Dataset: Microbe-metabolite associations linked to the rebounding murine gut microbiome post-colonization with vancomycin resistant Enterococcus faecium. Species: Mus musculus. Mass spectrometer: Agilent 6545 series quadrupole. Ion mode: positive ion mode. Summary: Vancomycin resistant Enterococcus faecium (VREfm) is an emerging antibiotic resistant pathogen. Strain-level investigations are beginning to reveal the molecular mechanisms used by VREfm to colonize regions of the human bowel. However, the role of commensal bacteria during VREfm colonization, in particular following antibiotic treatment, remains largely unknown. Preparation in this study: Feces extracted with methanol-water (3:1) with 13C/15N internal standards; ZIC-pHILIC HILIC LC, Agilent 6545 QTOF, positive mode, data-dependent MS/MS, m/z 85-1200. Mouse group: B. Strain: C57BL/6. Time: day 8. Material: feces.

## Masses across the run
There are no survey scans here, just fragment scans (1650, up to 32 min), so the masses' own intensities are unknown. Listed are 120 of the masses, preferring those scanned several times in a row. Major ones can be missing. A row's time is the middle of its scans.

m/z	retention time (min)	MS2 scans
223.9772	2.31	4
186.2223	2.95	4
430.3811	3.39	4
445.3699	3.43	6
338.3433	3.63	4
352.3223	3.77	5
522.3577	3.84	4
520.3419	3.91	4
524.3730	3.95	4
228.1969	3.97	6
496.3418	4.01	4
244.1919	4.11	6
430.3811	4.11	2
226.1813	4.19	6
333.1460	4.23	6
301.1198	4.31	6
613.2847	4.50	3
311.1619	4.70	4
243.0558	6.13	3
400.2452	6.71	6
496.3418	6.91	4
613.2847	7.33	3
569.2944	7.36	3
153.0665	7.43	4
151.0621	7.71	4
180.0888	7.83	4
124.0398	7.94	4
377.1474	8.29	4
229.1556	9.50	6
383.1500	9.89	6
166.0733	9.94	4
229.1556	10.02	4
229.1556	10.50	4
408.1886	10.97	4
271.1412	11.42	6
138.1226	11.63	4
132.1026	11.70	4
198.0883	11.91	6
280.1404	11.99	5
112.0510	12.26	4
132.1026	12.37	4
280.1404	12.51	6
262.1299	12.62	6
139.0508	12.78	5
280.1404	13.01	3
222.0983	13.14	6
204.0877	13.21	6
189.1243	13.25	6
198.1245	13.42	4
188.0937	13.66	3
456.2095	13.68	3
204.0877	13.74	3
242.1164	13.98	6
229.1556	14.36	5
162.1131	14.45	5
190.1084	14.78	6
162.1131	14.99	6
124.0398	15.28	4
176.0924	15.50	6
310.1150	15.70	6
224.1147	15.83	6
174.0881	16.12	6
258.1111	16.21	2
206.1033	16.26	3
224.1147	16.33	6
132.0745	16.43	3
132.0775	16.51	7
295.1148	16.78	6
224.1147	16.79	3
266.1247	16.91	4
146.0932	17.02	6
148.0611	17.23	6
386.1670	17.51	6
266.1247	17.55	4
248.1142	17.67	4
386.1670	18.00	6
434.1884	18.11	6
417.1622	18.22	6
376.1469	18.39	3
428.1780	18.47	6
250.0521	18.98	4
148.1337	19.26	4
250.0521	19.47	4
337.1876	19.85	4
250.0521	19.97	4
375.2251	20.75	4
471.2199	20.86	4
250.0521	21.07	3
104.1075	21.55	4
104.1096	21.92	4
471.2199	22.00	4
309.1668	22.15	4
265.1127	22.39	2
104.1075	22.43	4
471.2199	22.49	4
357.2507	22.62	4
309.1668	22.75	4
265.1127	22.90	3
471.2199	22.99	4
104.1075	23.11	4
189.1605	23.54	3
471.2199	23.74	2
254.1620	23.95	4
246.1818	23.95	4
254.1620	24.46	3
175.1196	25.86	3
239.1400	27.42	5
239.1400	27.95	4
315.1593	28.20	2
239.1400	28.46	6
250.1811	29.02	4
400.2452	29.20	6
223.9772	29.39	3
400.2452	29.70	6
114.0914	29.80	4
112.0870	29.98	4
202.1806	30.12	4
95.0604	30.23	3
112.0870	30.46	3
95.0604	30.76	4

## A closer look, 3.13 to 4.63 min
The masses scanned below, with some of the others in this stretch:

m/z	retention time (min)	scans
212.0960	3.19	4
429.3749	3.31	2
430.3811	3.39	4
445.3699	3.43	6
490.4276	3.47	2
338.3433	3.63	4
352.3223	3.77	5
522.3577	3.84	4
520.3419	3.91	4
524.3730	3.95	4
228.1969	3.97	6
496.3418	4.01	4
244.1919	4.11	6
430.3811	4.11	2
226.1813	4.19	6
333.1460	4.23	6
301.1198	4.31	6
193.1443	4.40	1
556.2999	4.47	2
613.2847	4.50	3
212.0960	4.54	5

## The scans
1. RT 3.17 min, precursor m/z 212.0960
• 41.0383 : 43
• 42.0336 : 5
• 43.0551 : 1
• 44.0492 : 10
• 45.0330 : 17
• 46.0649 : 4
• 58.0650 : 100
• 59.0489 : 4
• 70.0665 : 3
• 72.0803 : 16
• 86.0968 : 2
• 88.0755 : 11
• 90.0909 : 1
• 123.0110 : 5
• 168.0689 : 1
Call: [M]+ of C7H18NO4S, probably C[N+](C)(CCO)CCCS(=O)(=O)[O-].
Peaks:
- m/z 123.0110 C3H7O3S+ loss of C4H11NO
- m/z 88.0755 C4H10NO+
- m/z 72.0803 C4H10N+
- m/z 59.0489 C3H7O+
- m/z 58.0650 C3H8N+ dimethyliminium
- m/z 46.0649 C2H8N+
- m/z 45.0330 C2H5O+
- m/z 44.0492 C2H6N+
- m/z 42.0336 C2H4N+
- m/z 41.0383 C3H5+
Structure candidates for C7H17NO4S [M]+, most likely first:
- 0.81 C[N+](C)(CCO)CCCS(=O)(=O)[O-]
- 0.19 none of these

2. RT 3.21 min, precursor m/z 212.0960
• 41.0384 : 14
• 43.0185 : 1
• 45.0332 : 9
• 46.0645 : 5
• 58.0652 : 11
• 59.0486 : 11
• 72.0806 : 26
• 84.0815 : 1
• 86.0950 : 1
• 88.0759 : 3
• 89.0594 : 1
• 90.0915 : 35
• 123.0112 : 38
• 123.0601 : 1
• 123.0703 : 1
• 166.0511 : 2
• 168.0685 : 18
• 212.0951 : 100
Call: Ion formula C7H18NO4S+; adduct and structure open.
Peaks:
- m/z 212.0951 precursor
- m/z 168.0685 C5H14NO3S+ loss of C2H4O
- m/z 123.0112 C3H7O3S+ loss of C4H11NO
- m/z 90.0915 C4H12NO+
- m/z 88.0759 C4H10NO+
- m/z 72.0806 C4H10N+
- m/z 59.0486 C3H7O+
- m/z 58.0652 C3H8N+
- m/z 46.0645 C2H8N+
- m/z 45.0332 C2H5O+
- m/z 41.0384 C3H5+

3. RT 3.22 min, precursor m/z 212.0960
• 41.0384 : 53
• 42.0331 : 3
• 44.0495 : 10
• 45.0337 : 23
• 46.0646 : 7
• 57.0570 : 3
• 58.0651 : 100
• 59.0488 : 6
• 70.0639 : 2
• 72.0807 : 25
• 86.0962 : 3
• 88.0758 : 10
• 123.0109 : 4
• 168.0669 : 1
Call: [M]+ of C7H18NO4S, probably C[N+](C)(CCO)CCCS(=O)(=O)[O-]. Likely class: Organic sulfonic acids and derivatives.
Peaks:
- m/z 123.0109 C3H7O3S+ loss of C4H11NO
- m/z 88.0758 C4H10NO+
- m/z 72.0807 C4H10N+
- m/z 59.0488 C3H7O+
- m/z 58.0651 C3H8N+ dimethyliminium
- m/z 46.0646 C2H8N+
- m/z 45.0337 C2H5O+
- m/z 44.0495 C2H6N+
- m/z 41.0384 C3H5+
Structure candidates for C7H17NO4S [M]+, most likely first:
- 0.81 C[N+](C)(CCO)CCCS(=O)(=O)[O-]
- 0.19 none of these

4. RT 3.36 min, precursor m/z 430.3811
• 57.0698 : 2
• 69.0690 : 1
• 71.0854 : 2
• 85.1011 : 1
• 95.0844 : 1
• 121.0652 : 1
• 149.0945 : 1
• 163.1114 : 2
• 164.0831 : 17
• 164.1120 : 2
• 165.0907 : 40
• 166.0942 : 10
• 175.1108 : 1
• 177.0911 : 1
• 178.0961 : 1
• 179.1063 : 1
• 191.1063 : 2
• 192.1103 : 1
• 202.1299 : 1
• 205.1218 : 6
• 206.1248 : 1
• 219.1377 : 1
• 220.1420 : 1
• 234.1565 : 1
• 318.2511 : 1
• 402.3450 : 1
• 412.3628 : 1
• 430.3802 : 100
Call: Fragments with one fitting formula: 165.0907 C10H13O2+, 163.1114 C11H15O+, 57.0698 C4H9+.

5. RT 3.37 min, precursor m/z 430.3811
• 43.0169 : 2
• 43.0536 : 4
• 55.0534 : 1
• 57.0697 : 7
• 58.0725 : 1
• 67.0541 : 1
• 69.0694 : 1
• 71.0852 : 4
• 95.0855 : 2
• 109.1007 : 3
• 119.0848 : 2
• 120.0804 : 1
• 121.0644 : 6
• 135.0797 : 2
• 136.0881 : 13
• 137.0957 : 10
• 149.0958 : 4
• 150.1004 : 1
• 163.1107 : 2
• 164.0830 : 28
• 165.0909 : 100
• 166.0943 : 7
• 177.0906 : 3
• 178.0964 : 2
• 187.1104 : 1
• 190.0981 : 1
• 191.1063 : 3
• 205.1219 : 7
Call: Fragments with one fitting formula: 165.0909 C10H13O2+, 137.0957 C9H13O+, 121.0644 C8H9O+, 57.0697 C4H9+. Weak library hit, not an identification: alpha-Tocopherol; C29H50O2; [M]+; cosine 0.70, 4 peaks.

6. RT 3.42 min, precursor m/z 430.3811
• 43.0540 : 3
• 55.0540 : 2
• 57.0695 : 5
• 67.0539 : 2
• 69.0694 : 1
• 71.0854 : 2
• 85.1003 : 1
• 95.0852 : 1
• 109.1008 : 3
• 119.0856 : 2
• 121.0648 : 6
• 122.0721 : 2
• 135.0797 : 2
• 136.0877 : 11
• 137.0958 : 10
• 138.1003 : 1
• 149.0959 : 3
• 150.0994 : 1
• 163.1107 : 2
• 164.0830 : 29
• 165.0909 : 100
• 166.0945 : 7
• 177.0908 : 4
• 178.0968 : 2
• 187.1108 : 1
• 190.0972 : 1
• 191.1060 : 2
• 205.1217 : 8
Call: Fragments with one fitting formula: 165.0909 C10H13O2+, 137.0958 C9H13O+, 121.0648 C8H9O+. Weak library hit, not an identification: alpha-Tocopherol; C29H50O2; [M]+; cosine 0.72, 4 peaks.

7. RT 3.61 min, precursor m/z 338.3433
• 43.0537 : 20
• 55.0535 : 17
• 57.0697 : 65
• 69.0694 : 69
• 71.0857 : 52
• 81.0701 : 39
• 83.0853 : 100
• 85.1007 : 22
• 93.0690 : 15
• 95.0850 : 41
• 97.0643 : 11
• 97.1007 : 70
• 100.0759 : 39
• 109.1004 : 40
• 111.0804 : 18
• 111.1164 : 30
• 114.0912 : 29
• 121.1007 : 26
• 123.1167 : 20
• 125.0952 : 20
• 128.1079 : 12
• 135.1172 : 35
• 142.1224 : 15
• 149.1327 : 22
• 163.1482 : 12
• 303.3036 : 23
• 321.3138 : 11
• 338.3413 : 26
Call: C22H44NO+; most likely C22H43NO as [M+H]+. No structure assigned.
Peaks:
- m/z 338.3413 precursor
- m/z 321.3138 C22H41O+ loss of NH3
- m/z 303.3036 C22H39+ loss of H2O + NH3
- m/z 163.1482 C12H19+
- m/z 149.1327 C11H17+
- m/z 142.1224 C8H16NO+
- m/z 135.1172 C10H15+
- m/z 125.0952 C8H13O+
- m/z 123.1167 C9H15+
- m/z 121.1007 C9H13+
- m/z 114.0912 C6H12NO+
- m/z 111.1164 C8H15+
- m/z 111.0804 C7H11O+
- m/z 109.1004 C8H13+
- m/z 100.0759 C5H10NO+
- m/z 97.1007 C7H13+
- m/z 97.0643 C6H9O+
- m/z 95.0850 C7H11+
- m/z 93.0690 C7H9+
- m/z 85.1007 C6H13+
- m/z 83.0853 C6H11+
- m/z 81.0701 C6H9+
- m/z 71.0857 C5H11+
- m/z 69.0694 C5H9+
- m/z 57.0697 C4H9+
- m/z 55.0535 C4H7+
- m/z 43.0537 C3H7+

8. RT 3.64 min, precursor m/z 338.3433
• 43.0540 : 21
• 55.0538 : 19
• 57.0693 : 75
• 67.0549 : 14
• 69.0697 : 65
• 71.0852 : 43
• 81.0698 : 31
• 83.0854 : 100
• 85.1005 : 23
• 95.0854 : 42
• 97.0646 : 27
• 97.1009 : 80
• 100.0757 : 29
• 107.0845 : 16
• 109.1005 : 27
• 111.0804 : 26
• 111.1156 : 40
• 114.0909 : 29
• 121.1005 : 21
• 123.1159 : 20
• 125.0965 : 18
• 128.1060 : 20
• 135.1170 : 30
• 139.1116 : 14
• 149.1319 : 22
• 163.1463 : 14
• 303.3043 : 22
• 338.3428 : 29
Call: C22H44NO+; most likely C22H43NO as [M+H]+. No structure assigned.
Peaks:
- m/z 338.3428 precursor
- m/z 303.3043 C22H39+ loss of H2O + NH3
- m/z 149.1319 C11H17+
- m/z 139.1116 C9H15O+
- m/z 135.1170 C10H15+
- m/z 128.1060 C7H14NO+
- m/z 125.0965 C8H13O+
- m/z 123.1159 C9H15+
- m/z 121.1005 C9H13+
- m/z 114.0909 C6H12NO+
- m/z 111.0804 C7H11O+
- m/z 109.1005 C8H13+
- m/z 107.0845 C8H11+
- m/z 100.0757 C5H10NO+
- m/z 97.1009 C7H13+
- m/z 97.0646 C6H9O+
- m/z 95.0854 C7H11+
- m/z 85.1005 C6H13+
- m/z 83.0854 C6H11+
- m/z 81.0698 C6H9+
- m/z 71.0852 C5H11+
- m/z 69.0697 C5H9+
- m/z 67.0549 C5H7+
- m/z 57.0693 C4H9+
- m/z 55.0538 C4H7+
- m/z 43.0540 C3H7+

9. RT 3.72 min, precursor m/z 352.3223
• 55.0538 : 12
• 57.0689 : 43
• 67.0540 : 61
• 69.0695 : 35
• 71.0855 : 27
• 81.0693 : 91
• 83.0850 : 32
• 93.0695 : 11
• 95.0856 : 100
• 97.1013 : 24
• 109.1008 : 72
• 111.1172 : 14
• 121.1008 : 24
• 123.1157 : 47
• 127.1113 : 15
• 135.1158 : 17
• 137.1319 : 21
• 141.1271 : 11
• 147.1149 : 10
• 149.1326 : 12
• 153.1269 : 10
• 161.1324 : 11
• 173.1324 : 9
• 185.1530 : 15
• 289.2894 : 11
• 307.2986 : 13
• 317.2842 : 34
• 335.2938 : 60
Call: A weak lead: FA 22:3, C22H38O2, [M+NH4]+.
Peaks:
- m/z 335.2938 C22H39O2+ loss of NH3
- m/z 317.2842 C22H37O+ loss of H2O + NH3
- m/z 307.2986 C21H39O+ loss of CH3NO
- m/z 185.1530 C11H21O2+
- m/z 173.1324 C13H17+
- m/z 161.1324 C12H17+
- m/z 153.1269 C10H17O+
- m/z 149.1326 C11H17+
- m/z 141.1271 C9H17O+
- m/z 137.1319 C10H17+
- m/z 135.1158 C10H15+
- m/z 127.1113 C8H15O+
- m/z 123.1157 C9H15+
- m/z 121.1008 C9H13+
- m/z 111.1172 C8H15+
- m/z 109.1008 C8H13+
- m/z 97.1013 C7H13+
- m/z 95.0856 C7H11+
- m/z 93.0695 C7H9+
- m/z 83.0850 C6H11+
- m/z 81.0693 C6H9+
- m/z 71.0855 C5H11+
- m/z 69.0695 C5H9+
- m/z 67.0540 C5H7+
- m/z 57.0689 C4H9+
- m/z 55.0538 C4H7+

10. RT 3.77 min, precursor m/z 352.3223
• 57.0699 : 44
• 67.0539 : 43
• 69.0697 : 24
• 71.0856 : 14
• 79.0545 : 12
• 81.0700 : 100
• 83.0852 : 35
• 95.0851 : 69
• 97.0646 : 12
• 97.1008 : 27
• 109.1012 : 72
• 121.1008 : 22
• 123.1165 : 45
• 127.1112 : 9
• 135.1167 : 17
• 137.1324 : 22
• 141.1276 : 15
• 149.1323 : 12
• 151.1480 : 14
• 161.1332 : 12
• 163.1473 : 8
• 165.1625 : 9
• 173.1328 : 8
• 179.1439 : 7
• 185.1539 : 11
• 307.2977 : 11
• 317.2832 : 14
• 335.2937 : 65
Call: A weak lead: FA 22:3, C22H38O2, [M+NH4]+.
Peaks:
- m/z 335.2937 C22H39O2+ loss of NH3
- m/z 317.2832 C22H37O+ loss of H2O + NH3
- m/z 185.1539 C11H21O2+
- m/z 173.1328 C13H17+
- m/z 165.1625 C12H21+
- m/z 163.1473 C12H19+
- m/z 151.1480 C11H19+
- m/z 149.1323 C11H17+
- m/z 141.1276 C9H17O+
- m/z 137.1324 C10H17+
- m/z 135.1167 C10H15+
- m/z 127.1112 C8H15O+
- m/z 123.1165 C9H15+
- m/z 121.1008 C9H13+
- m/z 109.1012 C8H13+
- m/z 97.1008 C7H13+
- m/z 97.0646 C6H9O+
- m/z 95.0851 C7H11+
- m/z 83.0852 C6H11+
- m/z 81.0700 C6H9+
- m/z 79.0545 C6H7+
- m/z 71.0856 C5H11+
- m/z 69.0697 C5H9+
- m/z 67.0539 C5H7+
- m/z 57.0699 C4H9+

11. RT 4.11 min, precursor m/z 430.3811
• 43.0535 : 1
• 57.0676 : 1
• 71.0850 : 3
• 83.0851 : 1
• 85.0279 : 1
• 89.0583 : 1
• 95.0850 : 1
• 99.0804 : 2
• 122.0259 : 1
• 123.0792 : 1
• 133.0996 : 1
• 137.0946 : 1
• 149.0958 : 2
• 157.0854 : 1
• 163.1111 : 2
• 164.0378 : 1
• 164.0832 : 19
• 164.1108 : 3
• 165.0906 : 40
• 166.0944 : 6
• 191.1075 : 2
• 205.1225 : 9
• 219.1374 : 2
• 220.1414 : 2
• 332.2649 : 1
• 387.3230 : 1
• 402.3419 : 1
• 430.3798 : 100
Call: Fragments with one fitting formula: 165.0906 C10H13O2+, 163.1111 C11H15O+, 71.0850 C5H11+.

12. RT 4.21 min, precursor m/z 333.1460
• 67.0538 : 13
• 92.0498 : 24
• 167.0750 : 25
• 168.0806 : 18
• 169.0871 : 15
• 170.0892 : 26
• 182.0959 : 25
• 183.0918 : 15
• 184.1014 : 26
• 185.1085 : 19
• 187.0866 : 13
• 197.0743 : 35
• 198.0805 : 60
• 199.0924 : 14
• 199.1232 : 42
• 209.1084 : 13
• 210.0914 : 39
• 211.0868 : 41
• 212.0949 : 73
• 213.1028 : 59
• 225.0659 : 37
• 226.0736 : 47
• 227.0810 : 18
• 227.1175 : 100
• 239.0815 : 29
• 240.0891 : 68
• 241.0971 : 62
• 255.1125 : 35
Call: Reads as calcium adduct ion (CaC11H25N4O5+).

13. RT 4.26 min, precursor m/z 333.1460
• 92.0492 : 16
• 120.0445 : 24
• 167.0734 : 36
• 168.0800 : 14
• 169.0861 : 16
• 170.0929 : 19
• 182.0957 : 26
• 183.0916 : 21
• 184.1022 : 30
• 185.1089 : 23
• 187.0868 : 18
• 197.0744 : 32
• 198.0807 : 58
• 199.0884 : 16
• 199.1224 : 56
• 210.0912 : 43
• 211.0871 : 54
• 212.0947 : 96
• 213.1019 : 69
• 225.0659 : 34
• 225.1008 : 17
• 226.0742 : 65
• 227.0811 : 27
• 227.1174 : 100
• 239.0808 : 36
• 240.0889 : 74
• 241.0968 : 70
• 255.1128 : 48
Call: Reads as calcium adduct ion (CaC11H25N4O5+).

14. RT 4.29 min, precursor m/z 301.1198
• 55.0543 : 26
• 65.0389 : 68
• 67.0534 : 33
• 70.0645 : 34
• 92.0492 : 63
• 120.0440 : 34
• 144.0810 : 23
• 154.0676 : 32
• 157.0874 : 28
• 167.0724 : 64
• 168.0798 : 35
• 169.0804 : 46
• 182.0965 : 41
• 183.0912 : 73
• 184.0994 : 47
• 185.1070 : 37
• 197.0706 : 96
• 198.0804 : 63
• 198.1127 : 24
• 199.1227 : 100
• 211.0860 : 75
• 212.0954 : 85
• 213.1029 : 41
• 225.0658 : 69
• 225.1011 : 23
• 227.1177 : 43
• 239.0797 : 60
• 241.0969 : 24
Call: Reads as calcium adduct ion (CaC10H21N4O4+).

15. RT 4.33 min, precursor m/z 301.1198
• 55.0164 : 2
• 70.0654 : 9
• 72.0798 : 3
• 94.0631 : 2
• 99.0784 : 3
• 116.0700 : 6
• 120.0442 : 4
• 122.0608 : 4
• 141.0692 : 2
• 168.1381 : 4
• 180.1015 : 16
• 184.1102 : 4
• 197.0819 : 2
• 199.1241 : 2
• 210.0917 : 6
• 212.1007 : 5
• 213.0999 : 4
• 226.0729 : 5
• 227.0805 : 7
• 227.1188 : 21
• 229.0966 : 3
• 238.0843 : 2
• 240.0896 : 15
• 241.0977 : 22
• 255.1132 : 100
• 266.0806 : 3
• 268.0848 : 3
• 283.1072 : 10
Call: C16H17N2O4+; most likely C16H16N2O4 as [M+H]+. No structure assigned.
Peaks:
- m/z 283.1072 C16H15N2O3+ loss of H2O
- m/z 255.1132 C15H15N2O2+ loss of CH2O2
- m/z 241.0977 C14H13N2O2+ loss of C2H4O2
- m/z 240.0896 C14H12N2O2+•
- m/z 227.0805 C13H11N2O2+ loss of C3H6O2
- m/z 210.0917 C14H12NO+ loss of C2H5NO3
- m/z 180.1015 C10H14NO2+
- m/z 120.0442 C7H6NO+
- m/z 116.0700 C5H10NO2+
- m/z 70.0654 C4H8N+
Structure candidates for C16H16N2O4 [M+H]+, most likely first:
- 0.05 C=CC1=C(C)C(=CC2=C(C)C(=CCC(=O)O)C(=O)N2)NC1=O (in silico)
- 0.05 C=CC1=C(C)C(=O)NC1=CC1=C(C)C(=CCC(=O)O)C(=O)N1 (in silico)
- 0.90 none of these

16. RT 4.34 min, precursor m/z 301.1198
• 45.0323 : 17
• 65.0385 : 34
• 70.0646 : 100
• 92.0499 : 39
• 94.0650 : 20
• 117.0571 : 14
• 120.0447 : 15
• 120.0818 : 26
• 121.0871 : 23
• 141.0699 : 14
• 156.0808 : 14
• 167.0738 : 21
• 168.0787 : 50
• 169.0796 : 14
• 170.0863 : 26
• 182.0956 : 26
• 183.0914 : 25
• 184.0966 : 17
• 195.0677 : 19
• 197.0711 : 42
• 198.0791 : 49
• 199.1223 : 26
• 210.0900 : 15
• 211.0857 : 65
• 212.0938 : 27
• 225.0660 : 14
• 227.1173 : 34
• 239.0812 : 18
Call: Reads as calcium adduct ion (CaC10H21N4O4+).

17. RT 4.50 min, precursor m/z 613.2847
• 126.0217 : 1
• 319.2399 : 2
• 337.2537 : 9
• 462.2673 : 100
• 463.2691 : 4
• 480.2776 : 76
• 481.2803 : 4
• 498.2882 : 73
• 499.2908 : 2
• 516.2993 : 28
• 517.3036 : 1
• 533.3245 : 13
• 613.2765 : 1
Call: Ion formula C26H49N2O10S2+; adduct and structure open.

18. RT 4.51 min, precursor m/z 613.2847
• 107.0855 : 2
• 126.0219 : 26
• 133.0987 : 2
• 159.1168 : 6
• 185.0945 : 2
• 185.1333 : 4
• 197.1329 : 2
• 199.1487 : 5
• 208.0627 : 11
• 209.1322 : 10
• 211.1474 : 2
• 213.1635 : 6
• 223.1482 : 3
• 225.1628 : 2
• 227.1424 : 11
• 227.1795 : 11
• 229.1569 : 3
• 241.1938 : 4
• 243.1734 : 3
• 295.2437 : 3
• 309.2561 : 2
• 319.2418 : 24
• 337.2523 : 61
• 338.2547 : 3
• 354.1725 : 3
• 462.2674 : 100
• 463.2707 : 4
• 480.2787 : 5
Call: Ion formula C26H49N2O10S2+; adduct and structure open.
Peaks:
- m/z 480.2787 C22H42NO10+
- m/z 319.2418 C24H31+
- m/z 241.1938 C18H25+
- m/z 227.1795 C17H23+
- m/z 227.1424 C16H19O+
- m/z 213.1635 C16H21+
- m/z 199.1487 C15H19+
- m/z 159.1168 C12H15+
- m/z 126.0219 C2H8NO3S+

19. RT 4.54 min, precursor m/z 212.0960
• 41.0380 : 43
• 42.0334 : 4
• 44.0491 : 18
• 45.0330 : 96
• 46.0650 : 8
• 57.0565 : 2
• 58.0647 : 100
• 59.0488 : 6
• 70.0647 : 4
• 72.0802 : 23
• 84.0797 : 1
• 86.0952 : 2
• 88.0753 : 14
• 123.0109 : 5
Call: [M]+ of C7H18NO4S, probably C[N+](C)(CCO)CCCS(=O)(=O)[O-].
Peaks:
- m/z 123.0109 C3H7O3S+ loss of C4H11NO
- m/z 88.0753 C4H10NO+
- m/z 72.0802 C4H10N+
- m/z 59.0488 C3H7O+
- m/z 58.0647 C3H8N+ dimethyliminium
- m/z 46.0650 C2H8N+
- m/z 45.0330 C2H5O+
- m/z 44.0491 C2H6N+
- m/z 41.0380 C3H5+
Structure candidates for C7H17NO4S [M]+, most likely first:
- 0.81 C[N+](C)(CCO)CCCS(=O)(=O)[O-]
- 0.19 none of these

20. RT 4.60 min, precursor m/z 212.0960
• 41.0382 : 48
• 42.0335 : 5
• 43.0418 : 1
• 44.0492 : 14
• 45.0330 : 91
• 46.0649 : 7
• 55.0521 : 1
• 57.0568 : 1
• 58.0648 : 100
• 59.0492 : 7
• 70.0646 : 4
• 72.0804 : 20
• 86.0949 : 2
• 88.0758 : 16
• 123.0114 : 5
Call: [M]+ of C7H18NO4S, probably C[N+](C)(CCO)CCCS(=O)(=O)[O-]. Likely class: Organic sulfonic acids and derivatives.
Peaks:
- m/z 123.0114 C3H7O3S+ loss of C4H11NO
- m/z 88.0758 C4H10NO+
- m/z 72.0804 C4H10N+
- m/z 70.0646 C4H8N+
- m/z 59.0492 C3H7O+
- m/z 58.0648 C3H8N+ dimethyliminium
- m/z 46.0649 C2H8N+
- m/z 45.0330 C2H5O+
- m/z 44.0492 C2H6N+
- m/z 42.0335 C2H4N+
- m/z 41.0382 C3H5+
Structure candidates for C7H17NO4S [M]+, most likely first:
- 0.81 C[N+](C)(CCO)CCCS(=O)(=O)[O-]
- 0.19 none of these

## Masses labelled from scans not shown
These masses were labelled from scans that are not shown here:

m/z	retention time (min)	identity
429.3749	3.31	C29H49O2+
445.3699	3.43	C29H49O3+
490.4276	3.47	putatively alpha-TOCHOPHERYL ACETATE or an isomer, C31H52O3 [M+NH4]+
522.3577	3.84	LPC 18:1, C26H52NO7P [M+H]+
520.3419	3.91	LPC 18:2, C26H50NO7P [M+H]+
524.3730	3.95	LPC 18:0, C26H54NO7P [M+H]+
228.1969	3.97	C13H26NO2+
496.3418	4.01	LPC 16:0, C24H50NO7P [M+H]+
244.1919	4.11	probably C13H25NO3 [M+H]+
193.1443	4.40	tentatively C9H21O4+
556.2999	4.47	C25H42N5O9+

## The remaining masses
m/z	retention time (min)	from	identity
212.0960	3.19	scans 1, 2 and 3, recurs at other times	likely C[N+](C)(CCO)CCCS(=O)(=O)[O-], C7H18NO4S [M]+, usually a lab contaminant (perhaps background, or a peak's tail)
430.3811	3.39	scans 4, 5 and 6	unlabelled
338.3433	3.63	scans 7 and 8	probably C22H43NO [M+H]+
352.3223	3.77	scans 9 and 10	tentatively FA 22:3, C22H38O2 [M+NH4]+
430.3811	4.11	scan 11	unlabelled
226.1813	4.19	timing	probably [M+H-H2O]+ of the molecule that gives 244.1919 (C13H25NO3)
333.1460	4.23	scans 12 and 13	probably a calcium adduct ion
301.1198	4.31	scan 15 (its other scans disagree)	probably C16H16N2O4 [M+H]+
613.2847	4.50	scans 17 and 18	probably C26H49N2O10S2+
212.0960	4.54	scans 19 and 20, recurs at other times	likely C[N+](C)(CCO)CCCS(=O)(=O)[O-], C7H18NO4S [M]+, usually a lab contaminant (perhaps background, or a peak's tail)

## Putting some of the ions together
- At 4.11 min, 2 masses probably come from one molecule, C13H25NO3: 244.1919 [M+H]+ and 226.1813 [M+H-H2O]+.